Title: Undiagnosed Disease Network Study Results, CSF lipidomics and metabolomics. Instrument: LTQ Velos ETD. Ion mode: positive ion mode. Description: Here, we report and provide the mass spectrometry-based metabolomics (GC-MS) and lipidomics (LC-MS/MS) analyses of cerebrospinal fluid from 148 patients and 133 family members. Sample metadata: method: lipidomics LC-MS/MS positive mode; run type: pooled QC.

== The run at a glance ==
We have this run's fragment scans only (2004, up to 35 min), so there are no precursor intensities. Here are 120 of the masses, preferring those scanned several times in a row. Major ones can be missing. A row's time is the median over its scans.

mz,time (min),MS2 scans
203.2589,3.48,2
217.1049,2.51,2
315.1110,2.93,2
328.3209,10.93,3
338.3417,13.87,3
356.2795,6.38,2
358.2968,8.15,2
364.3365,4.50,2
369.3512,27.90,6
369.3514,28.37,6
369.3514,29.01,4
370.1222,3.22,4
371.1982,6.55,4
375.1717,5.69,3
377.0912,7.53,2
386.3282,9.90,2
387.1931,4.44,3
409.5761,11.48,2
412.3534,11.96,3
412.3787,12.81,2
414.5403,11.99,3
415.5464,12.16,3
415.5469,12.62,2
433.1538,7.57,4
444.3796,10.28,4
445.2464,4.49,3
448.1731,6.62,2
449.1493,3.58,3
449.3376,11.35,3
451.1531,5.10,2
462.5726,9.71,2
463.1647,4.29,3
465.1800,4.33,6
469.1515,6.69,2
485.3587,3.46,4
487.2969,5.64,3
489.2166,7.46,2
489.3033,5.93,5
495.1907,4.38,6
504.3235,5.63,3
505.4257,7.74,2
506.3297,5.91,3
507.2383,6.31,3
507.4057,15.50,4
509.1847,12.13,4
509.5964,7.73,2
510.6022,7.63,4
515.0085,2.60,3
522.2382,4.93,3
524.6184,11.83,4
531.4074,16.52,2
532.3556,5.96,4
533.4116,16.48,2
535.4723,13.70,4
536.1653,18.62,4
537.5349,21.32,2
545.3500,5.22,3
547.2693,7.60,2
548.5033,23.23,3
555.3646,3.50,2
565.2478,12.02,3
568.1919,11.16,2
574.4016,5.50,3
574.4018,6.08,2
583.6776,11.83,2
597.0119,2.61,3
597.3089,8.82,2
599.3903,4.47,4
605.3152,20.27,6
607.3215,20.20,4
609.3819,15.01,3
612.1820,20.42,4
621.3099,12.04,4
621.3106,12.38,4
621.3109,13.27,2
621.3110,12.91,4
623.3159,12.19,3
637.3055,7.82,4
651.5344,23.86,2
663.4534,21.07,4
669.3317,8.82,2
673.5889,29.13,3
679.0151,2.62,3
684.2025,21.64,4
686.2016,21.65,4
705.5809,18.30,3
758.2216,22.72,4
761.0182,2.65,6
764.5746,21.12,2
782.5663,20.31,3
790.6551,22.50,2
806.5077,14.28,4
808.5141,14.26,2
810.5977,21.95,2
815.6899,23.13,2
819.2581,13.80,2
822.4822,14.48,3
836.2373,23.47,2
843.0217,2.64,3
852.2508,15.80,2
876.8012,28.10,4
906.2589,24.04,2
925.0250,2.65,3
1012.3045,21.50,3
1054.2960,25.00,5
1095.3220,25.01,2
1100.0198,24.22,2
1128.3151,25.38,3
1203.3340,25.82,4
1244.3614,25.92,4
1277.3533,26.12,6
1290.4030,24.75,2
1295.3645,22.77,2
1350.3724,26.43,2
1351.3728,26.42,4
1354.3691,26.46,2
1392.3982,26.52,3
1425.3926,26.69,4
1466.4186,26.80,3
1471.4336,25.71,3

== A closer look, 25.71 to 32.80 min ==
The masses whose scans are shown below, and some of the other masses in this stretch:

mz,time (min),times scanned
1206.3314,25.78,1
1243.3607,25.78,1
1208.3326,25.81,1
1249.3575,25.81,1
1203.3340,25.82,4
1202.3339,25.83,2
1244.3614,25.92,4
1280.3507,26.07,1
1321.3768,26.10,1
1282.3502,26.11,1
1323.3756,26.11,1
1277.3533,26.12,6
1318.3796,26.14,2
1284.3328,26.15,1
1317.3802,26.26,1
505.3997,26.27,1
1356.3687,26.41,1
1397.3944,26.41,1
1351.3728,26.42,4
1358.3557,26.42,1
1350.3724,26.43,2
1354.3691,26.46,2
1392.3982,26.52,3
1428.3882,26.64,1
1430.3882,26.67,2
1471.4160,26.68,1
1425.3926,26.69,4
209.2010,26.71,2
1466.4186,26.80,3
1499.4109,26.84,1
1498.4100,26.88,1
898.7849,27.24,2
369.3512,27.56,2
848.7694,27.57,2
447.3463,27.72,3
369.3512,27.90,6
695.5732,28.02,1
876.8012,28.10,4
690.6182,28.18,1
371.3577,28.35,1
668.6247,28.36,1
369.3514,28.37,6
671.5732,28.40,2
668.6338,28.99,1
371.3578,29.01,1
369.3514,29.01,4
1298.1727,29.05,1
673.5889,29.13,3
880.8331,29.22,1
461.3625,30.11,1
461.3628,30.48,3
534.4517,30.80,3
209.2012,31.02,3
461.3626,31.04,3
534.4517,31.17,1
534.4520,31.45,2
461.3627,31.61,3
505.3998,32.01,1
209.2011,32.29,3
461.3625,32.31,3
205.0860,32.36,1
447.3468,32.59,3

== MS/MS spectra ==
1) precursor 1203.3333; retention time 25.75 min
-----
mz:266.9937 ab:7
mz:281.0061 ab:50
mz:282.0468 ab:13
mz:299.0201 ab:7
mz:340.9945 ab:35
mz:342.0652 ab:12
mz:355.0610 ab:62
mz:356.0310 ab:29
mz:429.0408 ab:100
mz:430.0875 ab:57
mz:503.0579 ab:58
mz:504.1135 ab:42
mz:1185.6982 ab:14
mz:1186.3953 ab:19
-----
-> Likely siloxane background ion. This scan alone may not settle the call. Confidence 0.93.

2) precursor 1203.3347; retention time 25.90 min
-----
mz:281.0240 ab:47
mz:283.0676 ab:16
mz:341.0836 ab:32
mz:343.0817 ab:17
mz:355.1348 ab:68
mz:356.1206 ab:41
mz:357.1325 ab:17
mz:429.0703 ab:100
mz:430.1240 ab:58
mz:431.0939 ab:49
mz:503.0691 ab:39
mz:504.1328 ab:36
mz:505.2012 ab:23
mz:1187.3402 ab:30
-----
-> Likely siloxane background ion. This scan alone may not settle the call. Confidence 0.93.

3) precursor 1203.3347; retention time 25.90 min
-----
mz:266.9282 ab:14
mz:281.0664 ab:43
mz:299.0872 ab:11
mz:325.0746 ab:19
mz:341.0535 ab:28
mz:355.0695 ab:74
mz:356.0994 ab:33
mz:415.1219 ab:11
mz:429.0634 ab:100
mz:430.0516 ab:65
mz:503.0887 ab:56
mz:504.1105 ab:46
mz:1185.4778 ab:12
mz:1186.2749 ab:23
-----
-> Likely siloxane background ion. This scan alone may not settle the call. Confidence 0.93.

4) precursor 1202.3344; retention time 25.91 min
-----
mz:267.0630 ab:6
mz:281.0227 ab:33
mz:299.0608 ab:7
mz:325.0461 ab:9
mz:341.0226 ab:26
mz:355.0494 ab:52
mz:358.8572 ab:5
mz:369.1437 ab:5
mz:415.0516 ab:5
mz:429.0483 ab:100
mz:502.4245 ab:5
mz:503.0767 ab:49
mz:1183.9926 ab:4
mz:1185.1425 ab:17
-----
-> Likely siloxane background ion. This scan alone may not settle the call. Confidence 0.93.

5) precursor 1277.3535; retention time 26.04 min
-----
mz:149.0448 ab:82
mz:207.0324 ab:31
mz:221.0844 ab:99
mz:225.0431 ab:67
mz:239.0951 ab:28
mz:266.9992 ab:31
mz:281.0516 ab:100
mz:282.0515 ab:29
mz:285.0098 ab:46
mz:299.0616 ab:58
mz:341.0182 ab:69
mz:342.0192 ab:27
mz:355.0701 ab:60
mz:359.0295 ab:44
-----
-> Fragments with one fitting formula: 149.0448 C5H9O5+.

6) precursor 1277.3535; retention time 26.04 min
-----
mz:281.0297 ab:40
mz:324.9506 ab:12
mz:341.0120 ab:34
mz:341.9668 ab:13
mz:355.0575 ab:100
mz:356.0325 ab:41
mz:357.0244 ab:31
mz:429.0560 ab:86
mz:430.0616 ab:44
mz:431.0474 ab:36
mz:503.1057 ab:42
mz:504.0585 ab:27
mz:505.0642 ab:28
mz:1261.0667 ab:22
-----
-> Likely siloxane background ion. This scan alone may not settle the call. Confidence 0.93.

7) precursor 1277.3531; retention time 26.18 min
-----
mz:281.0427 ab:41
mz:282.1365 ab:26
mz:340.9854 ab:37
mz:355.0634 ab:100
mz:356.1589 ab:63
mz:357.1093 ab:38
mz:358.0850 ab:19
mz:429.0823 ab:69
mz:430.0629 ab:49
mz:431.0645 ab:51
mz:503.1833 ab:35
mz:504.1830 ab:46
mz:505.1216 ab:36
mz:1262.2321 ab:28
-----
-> Likely siloxane background ion. This scan alone may not settle the call. Confidence 0.93.

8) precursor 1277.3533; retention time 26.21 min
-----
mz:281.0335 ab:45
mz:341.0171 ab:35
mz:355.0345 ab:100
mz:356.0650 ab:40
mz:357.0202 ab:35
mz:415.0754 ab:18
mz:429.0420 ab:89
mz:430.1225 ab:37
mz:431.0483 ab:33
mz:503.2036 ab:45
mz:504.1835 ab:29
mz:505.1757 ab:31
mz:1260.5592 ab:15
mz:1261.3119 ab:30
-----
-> Likely siloxane background ion. This scan alone may not settle the call. Confidence 0.93.

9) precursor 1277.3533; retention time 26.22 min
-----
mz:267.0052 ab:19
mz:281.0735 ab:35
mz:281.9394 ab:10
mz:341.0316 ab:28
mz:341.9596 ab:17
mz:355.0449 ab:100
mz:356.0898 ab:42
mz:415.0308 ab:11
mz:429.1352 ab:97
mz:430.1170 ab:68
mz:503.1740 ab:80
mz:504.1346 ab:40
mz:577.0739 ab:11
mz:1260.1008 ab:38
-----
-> Likely siloxane background ion. This scan alone may not settle the call. Confidence 0.93.

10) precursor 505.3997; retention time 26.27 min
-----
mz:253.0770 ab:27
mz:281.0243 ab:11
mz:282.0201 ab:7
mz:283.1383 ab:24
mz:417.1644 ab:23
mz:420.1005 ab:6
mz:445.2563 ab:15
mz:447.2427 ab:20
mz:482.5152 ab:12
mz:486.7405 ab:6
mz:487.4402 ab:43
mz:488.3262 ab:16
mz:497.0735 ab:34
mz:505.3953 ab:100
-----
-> Likely siloxane background ion. This scan alone may not settle the call. Confidence 0.93.

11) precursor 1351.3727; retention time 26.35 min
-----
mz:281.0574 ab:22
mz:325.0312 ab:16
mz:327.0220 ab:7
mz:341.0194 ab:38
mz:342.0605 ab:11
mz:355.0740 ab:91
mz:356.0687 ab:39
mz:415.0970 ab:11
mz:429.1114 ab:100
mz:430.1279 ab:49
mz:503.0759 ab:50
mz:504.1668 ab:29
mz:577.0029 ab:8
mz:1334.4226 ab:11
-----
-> Likely siloxane background ion. This scan alone may not settle the call. Confidence 0.93.

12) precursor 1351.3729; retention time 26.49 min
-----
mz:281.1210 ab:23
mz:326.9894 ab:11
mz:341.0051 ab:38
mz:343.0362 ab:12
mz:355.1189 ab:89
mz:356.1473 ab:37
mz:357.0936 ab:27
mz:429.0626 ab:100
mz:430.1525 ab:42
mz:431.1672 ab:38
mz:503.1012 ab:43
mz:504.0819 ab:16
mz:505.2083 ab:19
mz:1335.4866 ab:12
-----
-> Likely siloxane background ion. This scan alone may not settle the call. Confidence 0.93.

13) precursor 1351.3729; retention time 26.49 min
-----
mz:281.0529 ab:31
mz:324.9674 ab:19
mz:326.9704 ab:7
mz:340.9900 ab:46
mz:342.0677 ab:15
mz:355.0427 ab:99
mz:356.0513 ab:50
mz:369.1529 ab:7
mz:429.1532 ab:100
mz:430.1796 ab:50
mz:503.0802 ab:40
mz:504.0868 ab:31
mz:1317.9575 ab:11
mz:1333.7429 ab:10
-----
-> Likely siloxane background ion. This scan alone may not settle the call. Confidence 0.93.

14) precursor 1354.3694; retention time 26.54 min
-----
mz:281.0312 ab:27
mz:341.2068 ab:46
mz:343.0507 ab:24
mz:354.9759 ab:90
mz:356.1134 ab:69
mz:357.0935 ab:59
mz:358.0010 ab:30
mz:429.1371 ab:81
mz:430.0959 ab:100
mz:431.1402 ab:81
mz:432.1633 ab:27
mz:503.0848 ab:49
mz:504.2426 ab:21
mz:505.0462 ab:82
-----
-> Likely siloxane background ion. This scan alone may not settle the call. Confidence 0.93.

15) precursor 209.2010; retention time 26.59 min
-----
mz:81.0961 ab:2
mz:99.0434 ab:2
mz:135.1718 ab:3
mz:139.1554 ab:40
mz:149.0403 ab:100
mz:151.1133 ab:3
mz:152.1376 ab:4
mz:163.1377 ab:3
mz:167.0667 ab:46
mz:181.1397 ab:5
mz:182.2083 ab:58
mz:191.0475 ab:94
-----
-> Composition C13H25N2+; not identified further. This scan alone may not settle the call. Some main peaks are unassigned, so the spectrum may be mixed.

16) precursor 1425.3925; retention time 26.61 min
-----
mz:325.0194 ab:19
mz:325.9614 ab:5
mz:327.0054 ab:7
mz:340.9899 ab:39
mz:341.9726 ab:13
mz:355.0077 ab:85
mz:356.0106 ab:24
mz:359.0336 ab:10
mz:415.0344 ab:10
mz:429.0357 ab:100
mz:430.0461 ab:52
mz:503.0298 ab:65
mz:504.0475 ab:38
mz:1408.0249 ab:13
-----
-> Likely siloxane background ion. This scan alone may not settle the call. Confidence 0.93.

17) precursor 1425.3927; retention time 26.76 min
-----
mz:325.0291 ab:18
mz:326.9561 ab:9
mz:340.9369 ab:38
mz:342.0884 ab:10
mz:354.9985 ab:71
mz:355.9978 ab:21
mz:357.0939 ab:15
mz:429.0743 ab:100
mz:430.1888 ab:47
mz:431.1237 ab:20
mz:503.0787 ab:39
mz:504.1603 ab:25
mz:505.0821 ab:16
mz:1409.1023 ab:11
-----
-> Likely siloxane background ion. This scan alone may not settle the call. Confidence 0.93.

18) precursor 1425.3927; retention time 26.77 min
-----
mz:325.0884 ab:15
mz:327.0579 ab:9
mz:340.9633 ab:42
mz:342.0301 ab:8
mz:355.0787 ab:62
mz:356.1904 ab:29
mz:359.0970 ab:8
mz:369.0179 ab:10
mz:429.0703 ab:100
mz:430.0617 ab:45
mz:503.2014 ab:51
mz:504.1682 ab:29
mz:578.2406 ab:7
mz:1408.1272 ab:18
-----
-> Likely siloxane background ion. This scan alone may not settle the call. Confidence 0.93.

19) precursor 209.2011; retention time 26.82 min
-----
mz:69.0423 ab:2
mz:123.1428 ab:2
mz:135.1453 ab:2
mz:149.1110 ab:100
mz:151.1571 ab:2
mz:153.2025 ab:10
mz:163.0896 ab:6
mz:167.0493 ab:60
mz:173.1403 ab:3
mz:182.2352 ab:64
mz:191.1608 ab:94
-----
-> Composition C13H25N2+; not identified further. This scan alone may not settle the call. Some main peaks are unassigned, so the spectrum may be mixed.

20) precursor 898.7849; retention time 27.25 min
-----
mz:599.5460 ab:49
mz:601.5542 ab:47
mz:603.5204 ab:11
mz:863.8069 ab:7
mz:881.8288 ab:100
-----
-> Ion formula probably C57H104NO6+.

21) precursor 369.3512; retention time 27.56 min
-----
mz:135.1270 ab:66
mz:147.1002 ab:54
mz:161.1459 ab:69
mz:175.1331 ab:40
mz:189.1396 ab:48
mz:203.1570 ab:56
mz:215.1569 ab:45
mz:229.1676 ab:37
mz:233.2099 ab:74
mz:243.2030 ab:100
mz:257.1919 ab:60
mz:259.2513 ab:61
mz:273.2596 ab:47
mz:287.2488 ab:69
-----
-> Ion formula probably C27H45+. This scan alone may not settle the call. Some main peaks are unassigned, so the spectrum may be mixed.

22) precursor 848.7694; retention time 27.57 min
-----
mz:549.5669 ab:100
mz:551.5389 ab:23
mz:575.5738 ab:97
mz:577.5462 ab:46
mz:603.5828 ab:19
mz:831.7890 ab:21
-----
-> Ion formula probably C53H102NO6+.

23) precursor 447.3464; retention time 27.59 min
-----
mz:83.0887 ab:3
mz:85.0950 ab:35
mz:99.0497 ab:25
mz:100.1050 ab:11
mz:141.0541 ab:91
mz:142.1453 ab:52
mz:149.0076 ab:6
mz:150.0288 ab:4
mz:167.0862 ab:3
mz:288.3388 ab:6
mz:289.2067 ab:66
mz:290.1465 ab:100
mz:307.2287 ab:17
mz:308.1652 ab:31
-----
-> Ion formula probably C28H47O4+. Some main peaks are unassigned, so the spectrum may be mixed.

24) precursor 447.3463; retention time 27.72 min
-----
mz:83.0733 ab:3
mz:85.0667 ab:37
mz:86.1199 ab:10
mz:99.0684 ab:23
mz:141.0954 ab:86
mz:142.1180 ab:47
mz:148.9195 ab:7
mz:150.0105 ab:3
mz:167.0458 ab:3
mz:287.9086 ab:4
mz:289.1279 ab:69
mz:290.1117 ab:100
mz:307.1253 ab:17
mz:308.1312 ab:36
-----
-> Composition C28H47O4+; not identified further. This scan alone may not settle the call. Some main peaks are unassigned, so the spectrum may be mixed.

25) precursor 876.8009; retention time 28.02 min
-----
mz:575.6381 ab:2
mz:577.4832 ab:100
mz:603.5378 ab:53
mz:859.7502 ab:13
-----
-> Ion C55H106NO6+, likely [M+NH4]+ of C55H102O6; structure open. Confidence 0.94. Likely class: Glycerolipids.
Fragment ions:
577.4832: C36H65O5+

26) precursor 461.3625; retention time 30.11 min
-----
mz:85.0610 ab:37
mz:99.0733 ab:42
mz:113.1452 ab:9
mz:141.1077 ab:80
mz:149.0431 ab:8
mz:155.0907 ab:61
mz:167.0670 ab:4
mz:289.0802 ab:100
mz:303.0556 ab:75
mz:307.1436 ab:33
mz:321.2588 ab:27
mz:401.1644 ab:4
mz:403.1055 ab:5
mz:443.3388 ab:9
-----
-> Ion formula probably C29H49O4+. Another ion of the same compound would help confirm this. Some main peaks are unassigned, so the spectrum may be mixed.

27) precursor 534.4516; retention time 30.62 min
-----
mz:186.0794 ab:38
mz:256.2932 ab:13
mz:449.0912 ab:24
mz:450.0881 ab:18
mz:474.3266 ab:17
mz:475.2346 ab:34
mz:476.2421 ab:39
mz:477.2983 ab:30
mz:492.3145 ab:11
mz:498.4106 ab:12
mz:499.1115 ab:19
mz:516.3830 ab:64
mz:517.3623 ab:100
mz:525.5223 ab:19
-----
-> Ion formula probably C33H60NO4+. This scan alone may not settle the call. Some main peaks are unassigned, so the spectrum may be mixed.

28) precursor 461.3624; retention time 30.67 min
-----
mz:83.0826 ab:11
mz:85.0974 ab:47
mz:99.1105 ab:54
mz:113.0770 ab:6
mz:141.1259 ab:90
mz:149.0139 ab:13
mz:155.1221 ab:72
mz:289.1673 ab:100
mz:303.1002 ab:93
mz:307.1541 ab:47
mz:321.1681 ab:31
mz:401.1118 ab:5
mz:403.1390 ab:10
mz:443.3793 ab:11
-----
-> Ion formula probably C29H49O4+. Another ion of the same compound would help confirm this. Some main peaks are unassigned, so the spectrum may be mixed.

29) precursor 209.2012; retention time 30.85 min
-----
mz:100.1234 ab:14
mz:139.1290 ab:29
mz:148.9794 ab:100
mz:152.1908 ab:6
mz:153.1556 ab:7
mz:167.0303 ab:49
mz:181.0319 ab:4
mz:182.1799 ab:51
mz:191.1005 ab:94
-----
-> Composition C13H25N2+; not identified further. This scan alone may not settle the call. Some main peaks are unassigned, so the spectrum may be mixed.

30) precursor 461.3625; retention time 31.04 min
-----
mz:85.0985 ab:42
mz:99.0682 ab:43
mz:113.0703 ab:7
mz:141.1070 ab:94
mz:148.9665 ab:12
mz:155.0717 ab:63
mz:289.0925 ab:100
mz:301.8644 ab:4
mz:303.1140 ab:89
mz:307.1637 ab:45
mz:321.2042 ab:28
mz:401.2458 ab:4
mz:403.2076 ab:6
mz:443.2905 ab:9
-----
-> Ion formula probably C29H49O4+. Another ion of the same compound would help confirm this. Some main peaks are unassigned, so the spectrum may be mixed.

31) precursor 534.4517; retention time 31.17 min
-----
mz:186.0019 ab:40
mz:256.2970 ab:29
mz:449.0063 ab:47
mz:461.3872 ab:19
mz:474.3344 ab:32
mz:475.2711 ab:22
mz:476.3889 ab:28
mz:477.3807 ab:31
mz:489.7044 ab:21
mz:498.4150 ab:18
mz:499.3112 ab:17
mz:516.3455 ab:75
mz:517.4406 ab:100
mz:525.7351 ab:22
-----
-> Ion formula probably C33H60NO4+. This scan alone may not settle the call.

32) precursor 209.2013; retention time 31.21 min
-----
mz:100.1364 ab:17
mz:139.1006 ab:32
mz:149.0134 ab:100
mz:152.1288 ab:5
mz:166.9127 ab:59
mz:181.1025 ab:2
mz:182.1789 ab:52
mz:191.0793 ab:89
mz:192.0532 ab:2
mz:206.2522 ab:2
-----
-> Ion formula probably C13H25N2+. This scan alone may not settle the call. Some main peaks are unassigned, so the spectrum may be mixed.

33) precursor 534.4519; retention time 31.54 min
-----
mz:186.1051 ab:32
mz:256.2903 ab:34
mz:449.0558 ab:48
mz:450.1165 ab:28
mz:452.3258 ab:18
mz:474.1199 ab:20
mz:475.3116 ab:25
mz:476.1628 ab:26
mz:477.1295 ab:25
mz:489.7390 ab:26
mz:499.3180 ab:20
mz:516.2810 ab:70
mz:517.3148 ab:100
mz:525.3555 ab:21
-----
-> Ion formula probably C33H60NO4+. This scan alone may not settle the call. Some main peaks are unassigned, so the spectrum may be mixed.

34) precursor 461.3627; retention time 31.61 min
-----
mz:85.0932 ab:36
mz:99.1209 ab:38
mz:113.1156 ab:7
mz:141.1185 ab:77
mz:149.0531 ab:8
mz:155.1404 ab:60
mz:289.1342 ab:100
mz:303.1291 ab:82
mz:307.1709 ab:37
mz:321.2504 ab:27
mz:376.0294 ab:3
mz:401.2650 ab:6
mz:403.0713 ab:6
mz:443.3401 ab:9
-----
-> Ion formula probably C29H49O4+. Another ion of the same compound would help confirm this. Some main peaks are unassigned, so the spectrum may be mixed.

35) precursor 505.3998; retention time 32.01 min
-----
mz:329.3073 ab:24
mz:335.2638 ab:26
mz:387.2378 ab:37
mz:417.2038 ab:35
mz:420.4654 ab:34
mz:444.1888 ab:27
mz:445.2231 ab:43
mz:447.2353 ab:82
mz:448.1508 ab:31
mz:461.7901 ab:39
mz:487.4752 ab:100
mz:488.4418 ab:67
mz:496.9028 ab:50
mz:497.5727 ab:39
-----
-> Ion formula probably C30H53N2O4+. This scan alone may not settle the call. Some main peaks are unassigned, so the spectrum may be mixed.

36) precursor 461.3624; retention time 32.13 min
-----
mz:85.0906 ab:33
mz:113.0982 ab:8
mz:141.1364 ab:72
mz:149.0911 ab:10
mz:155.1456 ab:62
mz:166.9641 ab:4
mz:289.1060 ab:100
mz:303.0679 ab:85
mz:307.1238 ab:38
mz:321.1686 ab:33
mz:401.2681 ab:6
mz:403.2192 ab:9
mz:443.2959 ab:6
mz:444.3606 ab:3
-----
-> Ion formula probably C29H49O4+. Another ion of the same compound would help confirm this. Some main peaks are unassigned, so the spectrum may be mixed.

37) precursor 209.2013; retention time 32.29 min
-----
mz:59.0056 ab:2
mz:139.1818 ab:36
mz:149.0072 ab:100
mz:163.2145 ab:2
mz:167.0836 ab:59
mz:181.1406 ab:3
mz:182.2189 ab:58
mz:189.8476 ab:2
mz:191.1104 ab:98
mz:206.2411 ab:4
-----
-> Ion formula probably C13H25N2+. This scan alone may not settle the call. Some main peaks are unassigned, so the spectrum may be mixed.

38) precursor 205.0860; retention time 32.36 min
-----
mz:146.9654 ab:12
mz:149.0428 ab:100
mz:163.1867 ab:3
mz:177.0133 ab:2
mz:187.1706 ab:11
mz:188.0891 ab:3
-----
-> Ion formula probably C12H13O3+. This scan alone may not settle the call. Some main peaks are unassigned, so the spectrum may be mixed.

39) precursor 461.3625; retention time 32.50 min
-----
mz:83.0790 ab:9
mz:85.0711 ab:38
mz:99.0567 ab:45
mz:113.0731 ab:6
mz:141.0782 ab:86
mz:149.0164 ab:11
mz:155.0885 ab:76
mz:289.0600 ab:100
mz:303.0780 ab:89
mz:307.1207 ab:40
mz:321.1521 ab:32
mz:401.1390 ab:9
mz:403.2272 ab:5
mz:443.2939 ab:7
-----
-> Ion formula probably C29H49O4+. Another ion of the same compound would help confirm this. Some main peaks are unassigned, so the spectrum may be mixed.

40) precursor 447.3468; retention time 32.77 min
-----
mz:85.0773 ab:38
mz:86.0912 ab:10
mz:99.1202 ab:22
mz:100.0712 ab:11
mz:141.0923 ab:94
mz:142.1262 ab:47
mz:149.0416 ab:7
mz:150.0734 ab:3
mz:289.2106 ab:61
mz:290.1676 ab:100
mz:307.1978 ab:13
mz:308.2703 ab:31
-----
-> Ion formula probably C28H47O4+. This scan alone may not settle the call. Some main peaks are unassigned, so the spectrum may be mixed.

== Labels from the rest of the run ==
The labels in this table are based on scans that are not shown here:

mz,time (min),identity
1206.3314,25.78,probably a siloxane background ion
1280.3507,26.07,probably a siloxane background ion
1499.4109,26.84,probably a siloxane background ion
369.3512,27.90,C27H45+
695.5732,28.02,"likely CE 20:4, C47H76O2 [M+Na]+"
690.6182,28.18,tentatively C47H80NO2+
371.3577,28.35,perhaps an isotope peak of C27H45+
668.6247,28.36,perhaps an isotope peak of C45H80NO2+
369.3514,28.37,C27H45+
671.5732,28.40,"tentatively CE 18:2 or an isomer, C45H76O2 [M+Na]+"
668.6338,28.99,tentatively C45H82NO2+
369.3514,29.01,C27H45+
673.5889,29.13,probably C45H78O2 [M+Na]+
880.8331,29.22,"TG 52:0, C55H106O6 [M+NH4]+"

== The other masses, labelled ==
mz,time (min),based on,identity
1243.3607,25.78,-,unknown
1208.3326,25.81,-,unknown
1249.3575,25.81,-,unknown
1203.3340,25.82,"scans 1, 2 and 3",probably a siloxane background ion
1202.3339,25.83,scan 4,probably a siloxane background ion
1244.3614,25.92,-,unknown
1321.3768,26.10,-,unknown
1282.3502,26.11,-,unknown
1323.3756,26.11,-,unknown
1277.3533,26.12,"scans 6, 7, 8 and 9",probably a siloxane background ion
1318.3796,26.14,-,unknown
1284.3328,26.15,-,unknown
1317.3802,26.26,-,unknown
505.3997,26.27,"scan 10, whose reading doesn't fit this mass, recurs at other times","unknown (perhaps background, or a peak's tail)"
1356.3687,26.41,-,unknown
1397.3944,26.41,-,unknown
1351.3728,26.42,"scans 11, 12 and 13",probably a siloxane background ion
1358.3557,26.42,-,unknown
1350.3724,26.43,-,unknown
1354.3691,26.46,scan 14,probably a siloxane background ion
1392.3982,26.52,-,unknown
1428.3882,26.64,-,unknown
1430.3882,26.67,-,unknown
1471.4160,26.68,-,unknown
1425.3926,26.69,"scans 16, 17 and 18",probably a siloxane background ion
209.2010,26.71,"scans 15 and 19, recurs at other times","probably C13H25N2+ (the spectrum may be mixed) (perhaps background, or a peak's tail)"
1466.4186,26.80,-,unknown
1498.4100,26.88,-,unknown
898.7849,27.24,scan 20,tentatively C57H104NO6+
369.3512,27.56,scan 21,tentatively C27H45+ (the spectrum may be mixed)
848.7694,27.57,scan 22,tentatively C53H102NO6+
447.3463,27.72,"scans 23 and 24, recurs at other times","tentatively C28H47O4+ (the spectrum may be mixed) (perhaps background, or a peak's tail)"
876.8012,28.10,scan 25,probably C55H102O6 [M+NH4]+
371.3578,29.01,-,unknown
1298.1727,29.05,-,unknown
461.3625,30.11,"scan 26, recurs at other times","tentatively C29H49O4+ (the spectrum may be mixed) (perhaps background, or a peak's tail)"
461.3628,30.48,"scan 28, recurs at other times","tentatively C29H49O4+ (the spectrum may be mixed) (perhaps background, or a peak's tail)"
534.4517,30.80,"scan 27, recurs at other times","tentatively C33H60NO4+ (the spectrum may be mixed) (perhaps background, or a peak's tail)"
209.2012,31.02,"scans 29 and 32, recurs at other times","probably C13H25N2+ (the spectrum may be mixed) (perhaps background, or a peak's tail)"
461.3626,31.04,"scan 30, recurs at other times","tentatively C29H49O4+ (the spectrum may be mixed) (perhaps background, or a peak's tail)"
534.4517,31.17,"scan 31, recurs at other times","tentatively C33H60NO4+ (perhaps background, or a peak's tail)"
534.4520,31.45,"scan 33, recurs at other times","tentatively C33H60NO4+ (the spectrum may be mixed) (perhaps background, or a peak's tail)"
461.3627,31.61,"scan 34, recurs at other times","tentatively C29H49O4+ (the spectrum may be mixed) (perhaps background, or a peak's tail)"
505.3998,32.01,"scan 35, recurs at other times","tentatively C30H53N2O4+ (the spectrum may be mixed) (perhaps background, or a peak's tail)"
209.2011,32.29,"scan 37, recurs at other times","tentatively C13H25N2+ (the spectrum may be mixed) (perhaps background, or a peak's tail)"
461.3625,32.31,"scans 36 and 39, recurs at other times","tentatively C29H49O4+ (the spectrum may be mixed) (perhaps background, or a peak's tail)"
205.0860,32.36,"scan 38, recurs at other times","tentatively C12H13O3+ (the spectrum may be mixed) (perhaps background, or a peak's tail)"
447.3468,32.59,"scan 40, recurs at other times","tentatively C28H47O4+ (the spectrum may be mixed) (perhaps background, or a peak's tail)"